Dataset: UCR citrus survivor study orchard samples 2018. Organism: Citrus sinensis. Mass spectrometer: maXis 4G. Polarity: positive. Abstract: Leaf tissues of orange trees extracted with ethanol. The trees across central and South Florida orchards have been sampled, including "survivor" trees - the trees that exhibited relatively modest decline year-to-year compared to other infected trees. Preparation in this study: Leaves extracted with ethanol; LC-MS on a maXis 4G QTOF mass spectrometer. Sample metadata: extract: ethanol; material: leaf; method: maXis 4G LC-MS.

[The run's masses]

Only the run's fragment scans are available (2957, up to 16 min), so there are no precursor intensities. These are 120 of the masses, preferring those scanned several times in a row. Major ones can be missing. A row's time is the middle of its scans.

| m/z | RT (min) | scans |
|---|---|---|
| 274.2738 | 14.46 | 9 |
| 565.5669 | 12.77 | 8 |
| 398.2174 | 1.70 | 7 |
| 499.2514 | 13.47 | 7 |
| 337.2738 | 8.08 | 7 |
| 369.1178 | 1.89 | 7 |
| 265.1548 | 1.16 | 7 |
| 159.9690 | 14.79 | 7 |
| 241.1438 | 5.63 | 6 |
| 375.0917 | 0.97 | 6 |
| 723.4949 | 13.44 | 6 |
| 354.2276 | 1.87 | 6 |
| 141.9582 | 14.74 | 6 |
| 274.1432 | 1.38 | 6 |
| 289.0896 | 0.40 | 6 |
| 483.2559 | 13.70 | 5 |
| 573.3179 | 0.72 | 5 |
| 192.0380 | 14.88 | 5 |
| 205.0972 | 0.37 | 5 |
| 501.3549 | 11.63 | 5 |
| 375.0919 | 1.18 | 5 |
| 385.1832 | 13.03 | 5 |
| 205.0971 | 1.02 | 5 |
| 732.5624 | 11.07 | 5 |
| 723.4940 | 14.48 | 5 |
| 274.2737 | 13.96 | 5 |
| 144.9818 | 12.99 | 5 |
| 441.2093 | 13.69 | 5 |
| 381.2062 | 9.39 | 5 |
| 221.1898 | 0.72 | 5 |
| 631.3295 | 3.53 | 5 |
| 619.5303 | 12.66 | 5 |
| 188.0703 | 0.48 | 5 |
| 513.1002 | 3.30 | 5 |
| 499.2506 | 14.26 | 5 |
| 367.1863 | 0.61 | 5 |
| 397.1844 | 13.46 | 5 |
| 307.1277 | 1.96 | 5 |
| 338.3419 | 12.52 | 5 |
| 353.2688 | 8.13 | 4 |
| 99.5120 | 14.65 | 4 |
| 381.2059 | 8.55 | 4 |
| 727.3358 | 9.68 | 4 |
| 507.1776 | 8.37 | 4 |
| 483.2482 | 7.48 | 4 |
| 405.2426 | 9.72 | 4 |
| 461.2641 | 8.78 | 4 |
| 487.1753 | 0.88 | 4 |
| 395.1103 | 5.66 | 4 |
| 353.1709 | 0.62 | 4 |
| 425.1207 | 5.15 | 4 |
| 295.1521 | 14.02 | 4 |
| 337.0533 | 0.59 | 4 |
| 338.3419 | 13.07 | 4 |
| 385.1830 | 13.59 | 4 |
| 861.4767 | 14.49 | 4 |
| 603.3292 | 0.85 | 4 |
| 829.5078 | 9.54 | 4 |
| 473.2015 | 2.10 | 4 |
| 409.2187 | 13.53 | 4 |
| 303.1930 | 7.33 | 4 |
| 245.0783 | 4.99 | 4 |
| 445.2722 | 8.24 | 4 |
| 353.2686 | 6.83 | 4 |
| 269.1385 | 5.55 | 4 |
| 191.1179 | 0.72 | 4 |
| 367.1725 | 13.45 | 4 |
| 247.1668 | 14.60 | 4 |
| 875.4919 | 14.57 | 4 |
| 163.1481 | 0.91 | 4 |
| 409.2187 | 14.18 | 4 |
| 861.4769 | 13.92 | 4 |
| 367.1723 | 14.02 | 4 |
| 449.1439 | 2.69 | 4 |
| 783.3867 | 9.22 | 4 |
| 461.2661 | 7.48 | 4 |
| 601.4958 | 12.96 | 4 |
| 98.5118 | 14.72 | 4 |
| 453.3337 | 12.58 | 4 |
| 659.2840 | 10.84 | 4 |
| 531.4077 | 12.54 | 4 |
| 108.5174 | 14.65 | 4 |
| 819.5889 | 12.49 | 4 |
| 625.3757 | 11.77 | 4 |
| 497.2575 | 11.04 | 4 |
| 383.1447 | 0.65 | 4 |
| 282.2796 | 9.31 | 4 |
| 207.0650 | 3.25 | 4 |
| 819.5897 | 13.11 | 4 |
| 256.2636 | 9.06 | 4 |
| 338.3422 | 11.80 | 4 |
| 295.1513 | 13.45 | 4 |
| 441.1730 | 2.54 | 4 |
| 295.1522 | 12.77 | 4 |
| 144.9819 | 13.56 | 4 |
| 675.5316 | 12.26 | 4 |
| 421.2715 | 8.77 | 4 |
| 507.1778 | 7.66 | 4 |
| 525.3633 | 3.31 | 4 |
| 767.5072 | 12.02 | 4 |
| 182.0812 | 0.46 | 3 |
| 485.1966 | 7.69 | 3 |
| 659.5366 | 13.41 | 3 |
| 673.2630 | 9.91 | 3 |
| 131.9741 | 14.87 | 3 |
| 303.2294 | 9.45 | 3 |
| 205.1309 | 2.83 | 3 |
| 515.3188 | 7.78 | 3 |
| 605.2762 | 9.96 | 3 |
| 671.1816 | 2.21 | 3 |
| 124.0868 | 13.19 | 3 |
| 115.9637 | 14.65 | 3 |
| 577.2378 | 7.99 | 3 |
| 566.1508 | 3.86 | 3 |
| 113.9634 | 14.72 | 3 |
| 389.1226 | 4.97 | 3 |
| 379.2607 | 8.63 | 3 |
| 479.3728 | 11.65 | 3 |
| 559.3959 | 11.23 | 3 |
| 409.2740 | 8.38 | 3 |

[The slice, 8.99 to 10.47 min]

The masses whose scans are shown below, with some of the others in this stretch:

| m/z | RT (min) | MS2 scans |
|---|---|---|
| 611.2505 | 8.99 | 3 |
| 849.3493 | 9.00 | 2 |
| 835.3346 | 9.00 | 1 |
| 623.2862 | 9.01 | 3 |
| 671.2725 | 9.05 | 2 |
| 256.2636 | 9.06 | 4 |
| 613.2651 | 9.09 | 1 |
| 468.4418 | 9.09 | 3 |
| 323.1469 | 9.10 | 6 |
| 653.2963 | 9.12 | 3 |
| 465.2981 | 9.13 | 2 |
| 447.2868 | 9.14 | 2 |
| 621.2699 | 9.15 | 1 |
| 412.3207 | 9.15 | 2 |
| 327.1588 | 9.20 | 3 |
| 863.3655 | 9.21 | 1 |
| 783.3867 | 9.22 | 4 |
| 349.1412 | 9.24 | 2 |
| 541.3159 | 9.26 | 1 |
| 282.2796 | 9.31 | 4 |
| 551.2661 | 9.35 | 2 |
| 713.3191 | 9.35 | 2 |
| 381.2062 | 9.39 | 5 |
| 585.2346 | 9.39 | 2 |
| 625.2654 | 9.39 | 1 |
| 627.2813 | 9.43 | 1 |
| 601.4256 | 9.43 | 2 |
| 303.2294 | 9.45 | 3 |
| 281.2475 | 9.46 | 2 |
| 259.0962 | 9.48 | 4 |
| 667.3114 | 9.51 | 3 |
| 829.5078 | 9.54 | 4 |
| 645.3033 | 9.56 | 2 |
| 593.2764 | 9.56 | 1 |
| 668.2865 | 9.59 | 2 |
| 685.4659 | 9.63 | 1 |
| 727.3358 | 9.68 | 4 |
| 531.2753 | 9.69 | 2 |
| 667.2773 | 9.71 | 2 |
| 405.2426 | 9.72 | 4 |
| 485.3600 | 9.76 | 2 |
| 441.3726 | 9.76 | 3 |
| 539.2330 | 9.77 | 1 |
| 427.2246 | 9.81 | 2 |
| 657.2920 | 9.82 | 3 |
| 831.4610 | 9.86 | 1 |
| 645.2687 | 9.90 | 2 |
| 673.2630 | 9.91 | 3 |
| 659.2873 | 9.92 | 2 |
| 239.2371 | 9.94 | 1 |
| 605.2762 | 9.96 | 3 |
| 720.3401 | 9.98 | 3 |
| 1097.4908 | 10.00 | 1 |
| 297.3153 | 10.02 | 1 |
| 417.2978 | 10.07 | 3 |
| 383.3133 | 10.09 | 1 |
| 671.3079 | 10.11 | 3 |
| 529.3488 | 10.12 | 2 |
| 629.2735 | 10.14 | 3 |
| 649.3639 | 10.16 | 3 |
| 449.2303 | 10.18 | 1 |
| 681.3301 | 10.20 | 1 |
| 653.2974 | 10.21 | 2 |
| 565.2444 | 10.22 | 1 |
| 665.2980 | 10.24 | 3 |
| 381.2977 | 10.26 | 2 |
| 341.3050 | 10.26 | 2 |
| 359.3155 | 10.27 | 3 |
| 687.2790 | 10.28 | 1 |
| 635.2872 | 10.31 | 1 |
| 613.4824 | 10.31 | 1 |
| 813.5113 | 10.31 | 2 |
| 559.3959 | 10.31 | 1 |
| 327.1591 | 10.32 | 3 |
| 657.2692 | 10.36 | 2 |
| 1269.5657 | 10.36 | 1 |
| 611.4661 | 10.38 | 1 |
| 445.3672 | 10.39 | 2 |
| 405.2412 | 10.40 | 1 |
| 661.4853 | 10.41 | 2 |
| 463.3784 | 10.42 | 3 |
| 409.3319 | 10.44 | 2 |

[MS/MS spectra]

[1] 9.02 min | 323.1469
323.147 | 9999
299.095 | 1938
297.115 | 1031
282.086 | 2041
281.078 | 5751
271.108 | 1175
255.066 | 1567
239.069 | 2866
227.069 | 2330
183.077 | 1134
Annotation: Unknown.

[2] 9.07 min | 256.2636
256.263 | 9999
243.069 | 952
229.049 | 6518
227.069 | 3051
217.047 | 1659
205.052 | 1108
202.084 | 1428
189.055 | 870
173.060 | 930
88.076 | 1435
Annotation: Small ions: 88.076 C4H10NO+.

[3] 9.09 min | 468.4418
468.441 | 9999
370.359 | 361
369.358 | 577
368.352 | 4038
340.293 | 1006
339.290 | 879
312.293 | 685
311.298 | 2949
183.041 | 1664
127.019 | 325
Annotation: Best ion formula, uncertain: C29H58NO3+.

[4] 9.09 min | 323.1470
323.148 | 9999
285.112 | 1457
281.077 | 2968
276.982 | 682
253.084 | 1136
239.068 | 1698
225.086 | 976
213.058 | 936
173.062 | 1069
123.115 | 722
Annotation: Not annotated.

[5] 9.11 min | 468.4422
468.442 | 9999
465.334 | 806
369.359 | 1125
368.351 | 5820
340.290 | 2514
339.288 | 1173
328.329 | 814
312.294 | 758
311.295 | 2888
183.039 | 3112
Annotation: Tentatively CCCCCCCCCCCCCCCCCC(=O)OCCN1C(C)(C)CC(O)CC1(C)C or a related isomer (C29H57NO3, [M+H]+). Confidence 0.60.
Peak formulas, by exact mass: 311.295 C20H39O2+; 339.288 C21H39O3+; 368.351 C23H46NO2+; 468.442 precursor

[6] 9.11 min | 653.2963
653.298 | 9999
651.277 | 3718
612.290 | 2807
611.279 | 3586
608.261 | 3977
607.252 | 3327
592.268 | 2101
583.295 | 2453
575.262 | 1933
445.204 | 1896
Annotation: Best ion formula, uncertain: C37H41N4O7+. This scan alone may not settle the call. Confidence 0.81.
Peak formulas, by exact mass: 445.204 C31H27NO2+•; 575.262 C35H35N4O4+; 607.252 C35H35N4O6+; 612.290 C35H40N4O6+•; 653.298 precursor

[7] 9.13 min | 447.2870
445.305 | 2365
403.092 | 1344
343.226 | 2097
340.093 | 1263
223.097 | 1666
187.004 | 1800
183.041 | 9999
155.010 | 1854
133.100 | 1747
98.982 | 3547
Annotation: A weak lead: LPA 20:1, C23H45O7P, [M+H-H2O]+.

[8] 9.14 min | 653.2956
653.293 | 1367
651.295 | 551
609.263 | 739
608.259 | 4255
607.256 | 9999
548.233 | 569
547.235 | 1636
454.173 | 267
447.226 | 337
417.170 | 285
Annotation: Likely formula C37H40N4O7 ([M+H]+, ion C37H41N4O7+). Confidence 0.95. Class: Tetrapyrroles and derivatives.
Peak formulas, by exact mass: 607.256 C35H35N4O6+; 653.293 precursor

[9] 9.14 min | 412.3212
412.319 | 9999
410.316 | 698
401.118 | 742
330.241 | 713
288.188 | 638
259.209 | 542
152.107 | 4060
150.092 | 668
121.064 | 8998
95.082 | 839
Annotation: The ion is C27H42NO2+. Confidence 1.00.
Peak formulas, by exact mass: 121.064 C8H9O+; 152.107 C9H14NO+; 330.241 C21H32NO2+

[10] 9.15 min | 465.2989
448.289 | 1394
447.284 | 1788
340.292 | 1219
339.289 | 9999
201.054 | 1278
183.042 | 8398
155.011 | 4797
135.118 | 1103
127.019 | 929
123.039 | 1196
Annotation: Best ion formula, uncertain: C23H46O7P+. This scan alone may not settle the call. Confidence 0.80.
Peak formulas, by exact mass: 155.011 C3H8O5P+; 183.042 C5H12O5P+; 339.289 C21H39O3+; 447.284 C23H44O6P+
Chance of each structure for C23H45O7P [M+H]+: CCCCCCCCC=CCCCCCCCC(=O)OCC(O)COP(=O)(OC)OC, p=0.22; CCCCCCCCC=CCCCCCCCC(=O)OCC(O)COP(=O)(O)OCC, p=0.21; CCCCCCCCCCCCCCCC=CC(=O)OCC(O)COP(=O)(O)OCC, p=0.05; none of these, p=0.52

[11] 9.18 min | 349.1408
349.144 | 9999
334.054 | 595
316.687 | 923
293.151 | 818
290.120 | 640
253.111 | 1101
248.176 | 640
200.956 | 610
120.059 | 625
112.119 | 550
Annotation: Not annotated.

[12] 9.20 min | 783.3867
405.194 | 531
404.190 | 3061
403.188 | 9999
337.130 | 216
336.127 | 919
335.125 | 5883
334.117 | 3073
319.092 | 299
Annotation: Best ion formula, uncertain: C48H56NaO8+. Confidence 0.86. Class: Coumarins and derivatives.
Peak formulas, by exact mass: 335.125 C19H20NaO4+

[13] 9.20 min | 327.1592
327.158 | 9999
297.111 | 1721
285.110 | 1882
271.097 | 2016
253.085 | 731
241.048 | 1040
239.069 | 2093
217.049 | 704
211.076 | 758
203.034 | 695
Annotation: Likely formula C20H22O4 ([M+H]+, ion C20H23O4+). Confidence 0.97.
Peak formulas, by exact mass: 211.076 C14H11O2+; 217.049 C12H9O4+; 239.069 C15H11O3+; 241.048 C14H9O4+; 253.085 C16H13O3+; 271.097 C16H15O4+; 285.110 C17H17O4+; 297.111 C18H17O4+; 327.158 precursor
Chance of each structure for C20H22O4 [M+H]+: Dentatin, C=CC(C)(C)c1c2c(c(OC)c3ccc(=O)oc13)C=CC(C)(C)O2, p=0.29; C=CC(C)(C)c1c(OC)c2c(c3ccc(=O)oc13)OC(C)(C)C=C2, p=0.17; none of these, p=0.54

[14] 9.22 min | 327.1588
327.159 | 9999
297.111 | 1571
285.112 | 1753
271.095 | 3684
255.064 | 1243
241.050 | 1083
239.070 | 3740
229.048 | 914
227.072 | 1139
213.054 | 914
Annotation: Likely formula C20H22O4 ([M+H]+, ion C20H23O4+). Confidence 0.97.
Peak formulas, by exact mass: 213.054 C13H9O3+; 229.048 C13H9O4+; 239.070 C15H11O3+; 255.064 C15H11O4+; 271.095 C16H15O4+; 285.112 C17H17O4+; 297.111 C18H17O4+; 327.159 precursor
Chance of each structure for C20H22O4 [M+H]+: Dentatin, C=CC(C)(C)c1c2c(c(OC)c3ccc(=O)oc13)C=CC(C)(C)O2, p=0.29; C=CC(C)(C)c1c(OC)c2c(c3ccc(=O)oc13)OC(C)(C)C=C2, p=0.17; none of these, p=0.54

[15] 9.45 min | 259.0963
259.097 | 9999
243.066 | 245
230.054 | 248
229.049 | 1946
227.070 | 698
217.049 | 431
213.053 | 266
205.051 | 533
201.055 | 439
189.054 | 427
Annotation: Likely formula C15H14O4 ([M+H]+, ion C15H15O4+). Confidence 0.91.
Peak formulas, by exact mass: 189.054 C11H9O3+; 201.055 C12H9O3+; 217.049 C12H9O4+; 227.070 C14H11O3+; 229.049 C13H9O4+; 243.066 C14H11O4+; 259.097 precursor
Chance of each structure for C15H14O4 [M+H]+: Xanthoxyletin, COc1c2c(cc3oc(=O)ccc13)OC(C)(C)C=C2, p=0.24; 5-Methoxyseselin, COc1cc2c(c3oc(=O)ccc13)C=CC(C)(C)O2, p=0.07; none of these, p=0.69

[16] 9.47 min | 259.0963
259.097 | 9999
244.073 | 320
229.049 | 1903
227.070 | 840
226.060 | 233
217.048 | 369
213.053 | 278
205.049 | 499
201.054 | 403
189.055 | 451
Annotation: The ion is C15H15O4+. Confidence 1.00. Class: Coumarins and derivatives.
Peak formulas, by exact mass: 201.054 C12H9O3+; 205.049 C11H9O4+; 227.070 C14H11O3+; 229.049 C13H9O4+; 244.073 C14H12O4+•; 259.097 precursor

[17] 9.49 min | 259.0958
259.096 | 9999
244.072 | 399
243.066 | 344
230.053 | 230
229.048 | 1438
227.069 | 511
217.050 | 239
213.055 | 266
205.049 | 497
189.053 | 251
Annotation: The ion is C15H15O4+. Confidence 1.00.
Peak formulas, by exact mass: 189.053 C11H9O3+; 205.049 C11H9O4+; 217.050 C12H9O4+; 227.069 C14H11O3+; 229.048 C13H9O4+; 243.066 C14H11O4+; 244.072 C14H12O4+•; 259.096 precursor

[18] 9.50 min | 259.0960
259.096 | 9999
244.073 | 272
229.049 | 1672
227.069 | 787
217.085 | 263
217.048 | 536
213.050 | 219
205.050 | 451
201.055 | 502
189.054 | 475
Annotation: Likely formula C15H14O4 ([M+H]+, ion C15H15O4+). Confidence 0.90.
Peak formulas, by exact mass: 189.054 C11H9O3+; 201.055 C12H9O3+; 217.048 C12H9O4+; 217.085 C13H13O3+; 227.069 C14H11O3+; 229.049 C13H9O4+; 259.096 precursor
Chance of each structure for C15H14O4 [M+H]+: Xanthoxyletin, COc1c2c(cc3oc(=O)ccc13)OC(C)(C)C=C2, p=0.24; 5-Methoxyseselin, COc1cc2c(c3oc(=O)ccc13)C=CC(C)(C)O2, p=0.07; none of these, p=0.69

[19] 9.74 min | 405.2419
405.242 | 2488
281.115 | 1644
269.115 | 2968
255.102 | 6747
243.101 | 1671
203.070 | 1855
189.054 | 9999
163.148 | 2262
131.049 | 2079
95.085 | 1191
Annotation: Level 4: C27H33O3+.
Peak formulas, by exact mass: 95.085 C7H11+; 131.049 C9H7O+; 163.148 C12H19+; 189.054 C11H9O3+; 203.070 C12H11O3+; 243.101 C15H15O3+; 255.102 C16H15O3+; 269.115 C17H17O3+; 405.242 precursor

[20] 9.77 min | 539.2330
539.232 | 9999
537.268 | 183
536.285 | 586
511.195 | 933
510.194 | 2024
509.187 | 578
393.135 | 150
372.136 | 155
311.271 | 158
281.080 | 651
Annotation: Best ion formula, uncertain: C36H31N2O3+.

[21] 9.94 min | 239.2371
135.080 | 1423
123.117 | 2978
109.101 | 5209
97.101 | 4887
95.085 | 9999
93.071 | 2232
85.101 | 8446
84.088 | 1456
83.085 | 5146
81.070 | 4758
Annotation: The ion is C16H31O+. Confidence 1.00. Class: Fatty Acyls.
Peak formulas, by exact mass: 81.070 C6H9+; 83.085 C6H11+; 85.101 C6H13+; 95.085 C7H11+; 97.101 C7H13+; 109.101 C8H13+; 123.117 C9H15+

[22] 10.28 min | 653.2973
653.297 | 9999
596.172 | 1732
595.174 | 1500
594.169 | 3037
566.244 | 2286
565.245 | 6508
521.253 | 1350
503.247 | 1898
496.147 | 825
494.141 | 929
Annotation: Best ion formula, uncertain: C37H41N4O7+. This ion alone may not settle the call.

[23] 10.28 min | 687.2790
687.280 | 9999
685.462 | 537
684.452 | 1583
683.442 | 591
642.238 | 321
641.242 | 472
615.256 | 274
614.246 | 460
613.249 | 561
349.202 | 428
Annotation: Best ion formula, uncertain: C38H40N4NaO7+. This ion alone may not settle the call.

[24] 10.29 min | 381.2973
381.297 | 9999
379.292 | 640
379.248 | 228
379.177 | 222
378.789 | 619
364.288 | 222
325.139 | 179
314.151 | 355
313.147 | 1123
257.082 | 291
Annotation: The ion is C21H42NaO4+. This ion alone may not settle the call.

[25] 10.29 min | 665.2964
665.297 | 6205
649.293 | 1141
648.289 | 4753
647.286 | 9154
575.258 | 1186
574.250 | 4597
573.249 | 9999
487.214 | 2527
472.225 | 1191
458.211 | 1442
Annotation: Best ion formula, uncertain: C38H41N4O7+. Confidence 0.51.
Peak formulas, by exact mass: 458.211 C32H28NO2+; 472.225 C33H30NO2+; 487.214 C36H27N2+; 573.249 C35H33N4O4+; 575.258 C32H37N3O7+•; 647.286 C38H39N4O6+; 665.297 precursor

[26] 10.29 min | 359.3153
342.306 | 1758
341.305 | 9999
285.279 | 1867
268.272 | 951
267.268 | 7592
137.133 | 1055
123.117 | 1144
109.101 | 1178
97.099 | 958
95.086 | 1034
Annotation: The ion is C21H43O4+. This scan alone may not settle the call. Confidence 0.98.
Peak formulas, by exact mass: 95.086 C7H11+; 109.101 C8H13+; 123.117 C9H15+; 267.268 C18H35O+; 341.305 C21H41O3+

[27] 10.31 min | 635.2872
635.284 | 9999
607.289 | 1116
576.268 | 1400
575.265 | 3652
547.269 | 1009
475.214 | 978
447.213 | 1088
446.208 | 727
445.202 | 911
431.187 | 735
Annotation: Likely formula C37H38N4O6 ([M+H]+, ion C37H39N4O6+). Confidence 0.91.
Peak formulas, by exact mass: 445.202 C29H25N4O+; 447.213 C26H29N3O4+•; 547.269 C34H35N4O3+; 575.265 C35H35N4O4+; 607.289 C36H39N4O5+; 635.284 precursor

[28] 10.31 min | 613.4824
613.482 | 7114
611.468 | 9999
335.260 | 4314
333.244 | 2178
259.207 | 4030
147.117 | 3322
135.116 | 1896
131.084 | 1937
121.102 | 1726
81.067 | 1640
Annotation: The ion is C39H65O5+.

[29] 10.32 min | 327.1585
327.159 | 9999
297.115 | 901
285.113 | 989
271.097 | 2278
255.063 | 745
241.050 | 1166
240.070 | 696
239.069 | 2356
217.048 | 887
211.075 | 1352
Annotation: The ion is C20H23O4+. This scan alone may not settle the call.

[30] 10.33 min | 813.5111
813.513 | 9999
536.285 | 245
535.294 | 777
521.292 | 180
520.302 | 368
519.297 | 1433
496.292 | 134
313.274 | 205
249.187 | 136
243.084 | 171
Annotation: Best ion formula, uncertain: C45H74NaO11+. This scan alone may not settle the call.

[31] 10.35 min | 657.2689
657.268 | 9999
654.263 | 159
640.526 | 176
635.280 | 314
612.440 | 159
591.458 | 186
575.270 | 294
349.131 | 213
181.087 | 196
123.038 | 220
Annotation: Comes out with scan 27, and together they fit one molecule, C37H38N4O6, as [M+H]+ there and [M+Na]+ here. The ion is then C37H38N4NaO6+.

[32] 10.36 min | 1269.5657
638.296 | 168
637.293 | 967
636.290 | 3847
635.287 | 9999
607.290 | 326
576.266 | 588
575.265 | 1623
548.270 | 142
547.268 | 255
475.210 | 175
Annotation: Appears at about the same time as scan 27, and together they fit one molecule, C37H38N4O6, as [M+H]+ there and [2M+H]+ here. So this ion is probably C74H77N8O12+.

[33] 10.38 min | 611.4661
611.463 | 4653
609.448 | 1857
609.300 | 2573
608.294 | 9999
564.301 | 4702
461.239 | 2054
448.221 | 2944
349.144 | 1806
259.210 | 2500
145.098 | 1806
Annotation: The ion is C39H63O5+. This scan alone may not settle the call. Much of the strong signal is not assigned to this ion.

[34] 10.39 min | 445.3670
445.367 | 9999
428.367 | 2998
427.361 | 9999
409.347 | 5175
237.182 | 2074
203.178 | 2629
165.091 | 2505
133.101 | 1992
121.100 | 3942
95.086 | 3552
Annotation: The ion is C29H49O3+.

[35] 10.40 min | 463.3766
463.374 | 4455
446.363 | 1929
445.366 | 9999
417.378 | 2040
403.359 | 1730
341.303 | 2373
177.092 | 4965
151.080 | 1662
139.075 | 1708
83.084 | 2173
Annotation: Best ion formula, uncertain: C29H51O4+.

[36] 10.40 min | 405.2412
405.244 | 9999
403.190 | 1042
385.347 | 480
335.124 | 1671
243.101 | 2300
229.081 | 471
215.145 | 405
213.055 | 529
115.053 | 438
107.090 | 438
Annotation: Small ions: 115.053 C9H7+.

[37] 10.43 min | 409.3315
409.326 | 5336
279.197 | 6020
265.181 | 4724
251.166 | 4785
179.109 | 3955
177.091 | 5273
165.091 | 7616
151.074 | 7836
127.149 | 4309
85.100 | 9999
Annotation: Candidate ion formulas, none certain: C25H45O4+ 0.92. Top candidate: [M+H]+ of C25H44O4. Under C25H45O4+: peaks explained: 177.091 C11H13O2+, 165.091 C10H13O2+, 151.074 C9H11O2+, 85.100 C6H13+.

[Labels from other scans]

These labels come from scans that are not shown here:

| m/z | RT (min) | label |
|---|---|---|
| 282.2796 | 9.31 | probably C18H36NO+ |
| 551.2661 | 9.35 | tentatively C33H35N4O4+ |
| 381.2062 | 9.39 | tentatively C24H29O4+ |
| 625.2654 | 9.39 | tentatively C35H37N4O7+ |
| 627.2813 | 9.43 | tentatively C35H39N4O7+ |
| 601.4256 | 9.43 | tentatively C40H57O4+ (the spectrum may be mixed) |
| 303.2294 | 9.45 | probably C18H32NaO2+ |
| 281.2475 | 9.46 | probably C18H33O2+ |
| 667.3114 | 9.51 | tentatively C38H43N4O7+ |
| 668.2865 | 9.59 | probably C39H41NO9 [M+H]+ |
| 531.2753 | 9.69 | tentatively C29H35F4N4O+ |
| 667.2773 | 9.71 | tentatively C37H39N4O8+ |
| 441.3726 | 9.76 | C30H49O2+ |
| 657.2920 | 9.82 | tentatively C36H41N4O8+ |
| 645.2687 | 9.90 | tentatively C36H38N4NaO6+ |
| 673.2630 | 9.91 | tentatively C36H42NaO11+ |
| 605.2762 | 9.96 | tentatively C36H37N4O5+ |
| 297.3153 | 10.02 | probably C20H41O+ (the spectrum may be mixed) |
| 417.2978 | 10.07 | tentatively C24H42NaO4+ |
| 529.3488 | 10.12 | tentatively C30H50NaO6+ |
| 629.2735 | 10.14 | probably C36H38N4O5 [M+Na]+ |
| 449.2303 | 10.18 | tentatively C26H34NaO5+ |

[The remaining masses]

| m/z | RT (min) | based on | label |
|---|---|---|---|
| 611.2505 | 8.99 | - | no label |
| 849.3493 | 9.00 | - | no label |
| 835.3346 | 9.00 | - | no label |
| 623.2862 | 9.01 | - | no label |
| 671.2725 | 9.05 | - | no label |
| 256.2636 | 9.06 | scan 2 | no label |
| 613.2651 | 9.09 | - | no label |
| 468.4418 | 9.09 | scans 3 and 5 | tentatively CCCCCCCCCCCCCCCCCC(=O)OCCN1C(C)(C)CC(O)CC1(C)C or an isomer, C29H57NO3 [M+H]+, usually a lab contaminant |
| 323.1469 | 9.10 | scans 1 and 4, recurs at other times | no label (perhaps background, or a peak's tail) |
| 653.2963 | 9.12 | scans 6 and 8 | probably C37H40N4O7 [M+H]+ |
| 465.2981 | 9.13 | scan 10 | tentatively C23H46O7P+ |
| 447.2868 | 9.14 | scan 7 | tentatively LPA 20:1, C23H45O7P [M+H-H2O]+ |
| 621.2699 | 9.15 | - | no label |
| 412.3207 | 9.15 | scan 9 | C27H42NO2+ |
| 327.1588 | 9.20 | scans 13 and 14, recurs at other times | probably C20H22O4 [M+H]+ (perhaps background, or a peak's tail) |
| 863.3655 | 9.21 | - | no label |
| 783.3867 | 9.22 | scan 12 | tentatively C48H56NaO8+ |
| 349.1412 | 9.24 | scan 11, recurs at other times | no label (perhaps background, or a peak's tail) |
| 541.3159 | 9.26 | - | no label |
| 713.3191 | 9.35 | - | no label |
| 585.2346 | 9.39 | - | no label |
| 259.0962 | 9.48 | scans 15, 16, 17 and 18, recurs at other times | probably C15H14O4 [M+H]+ (perhaps background, or a peak's tail) |
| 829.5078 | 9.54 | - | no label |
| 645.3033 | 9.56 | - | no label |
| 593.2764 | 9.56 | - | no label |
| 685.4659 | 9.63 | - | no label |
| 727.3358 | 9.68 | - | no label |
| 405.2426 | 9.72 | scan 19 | C27H33O3+ |
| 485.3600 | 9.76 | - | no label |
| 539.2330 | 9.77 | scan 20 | tentatively C36H31N2O3+ |
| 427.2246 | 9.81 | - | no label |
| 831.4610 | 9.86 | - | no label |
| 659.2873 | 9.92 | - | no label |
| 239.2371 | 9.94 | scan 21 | C16H31O+ |
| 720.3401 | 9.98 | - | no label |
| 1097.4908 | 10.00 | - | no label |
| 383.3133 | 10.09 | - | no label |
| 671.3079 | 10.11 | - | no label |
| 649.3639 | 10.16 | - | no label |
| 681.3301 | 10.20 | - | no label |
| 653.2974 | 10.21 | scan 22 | tentatively C37H41N4O7+ |
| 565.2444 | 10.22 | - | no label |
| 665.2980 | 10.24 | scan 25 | tentatively C38H41N4O7+ |
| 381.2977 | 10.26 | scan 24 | probably C21H42NaO4+ |
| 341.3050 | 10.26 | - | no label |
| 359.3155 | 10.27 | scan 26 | probably C21H43O4+ |
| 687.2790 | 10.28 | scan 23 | tentatively C38H40N4NaO7+ |
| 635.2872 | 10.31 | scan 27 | probably C37H38N4O6 [M+H]+ |
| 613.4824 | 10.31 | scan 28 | probably C39H65O5+ |
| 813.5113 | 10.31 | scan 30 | tentatively C45H74NaO11+ |
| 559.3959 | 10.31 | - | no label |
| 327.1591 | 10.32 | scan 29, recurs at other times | probably C20H23O4+ (perhaps background, or a peak's tail) |
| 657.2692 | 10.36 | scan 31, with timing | probably [M+Na]+ of the molecule that gives 635.2872 (C37H38N4O6) |
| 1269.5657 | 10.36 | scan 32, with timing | probably [2M+H]+ of the molecule that gives 635.2872 (C37H38N4O6) |
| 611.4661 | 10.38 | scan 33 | probably C39H63O5+ (the spectrum may be mixed) |
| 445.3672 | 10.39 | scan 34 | probably C29H49O3+ |
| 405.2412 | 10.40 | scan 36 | no label |
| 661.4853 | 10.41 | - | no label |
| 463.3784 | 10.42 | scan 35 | tentatively C29H51O4+ |
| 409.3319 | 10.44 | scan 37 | no label |

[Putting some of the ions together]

- At 10.31 min, 3 masses probably come from one molecule, C37H38N4O6: 635.2872 [M+H]+, 657.2692 [M+Na]+ and 1269.5657 [2M+H]+.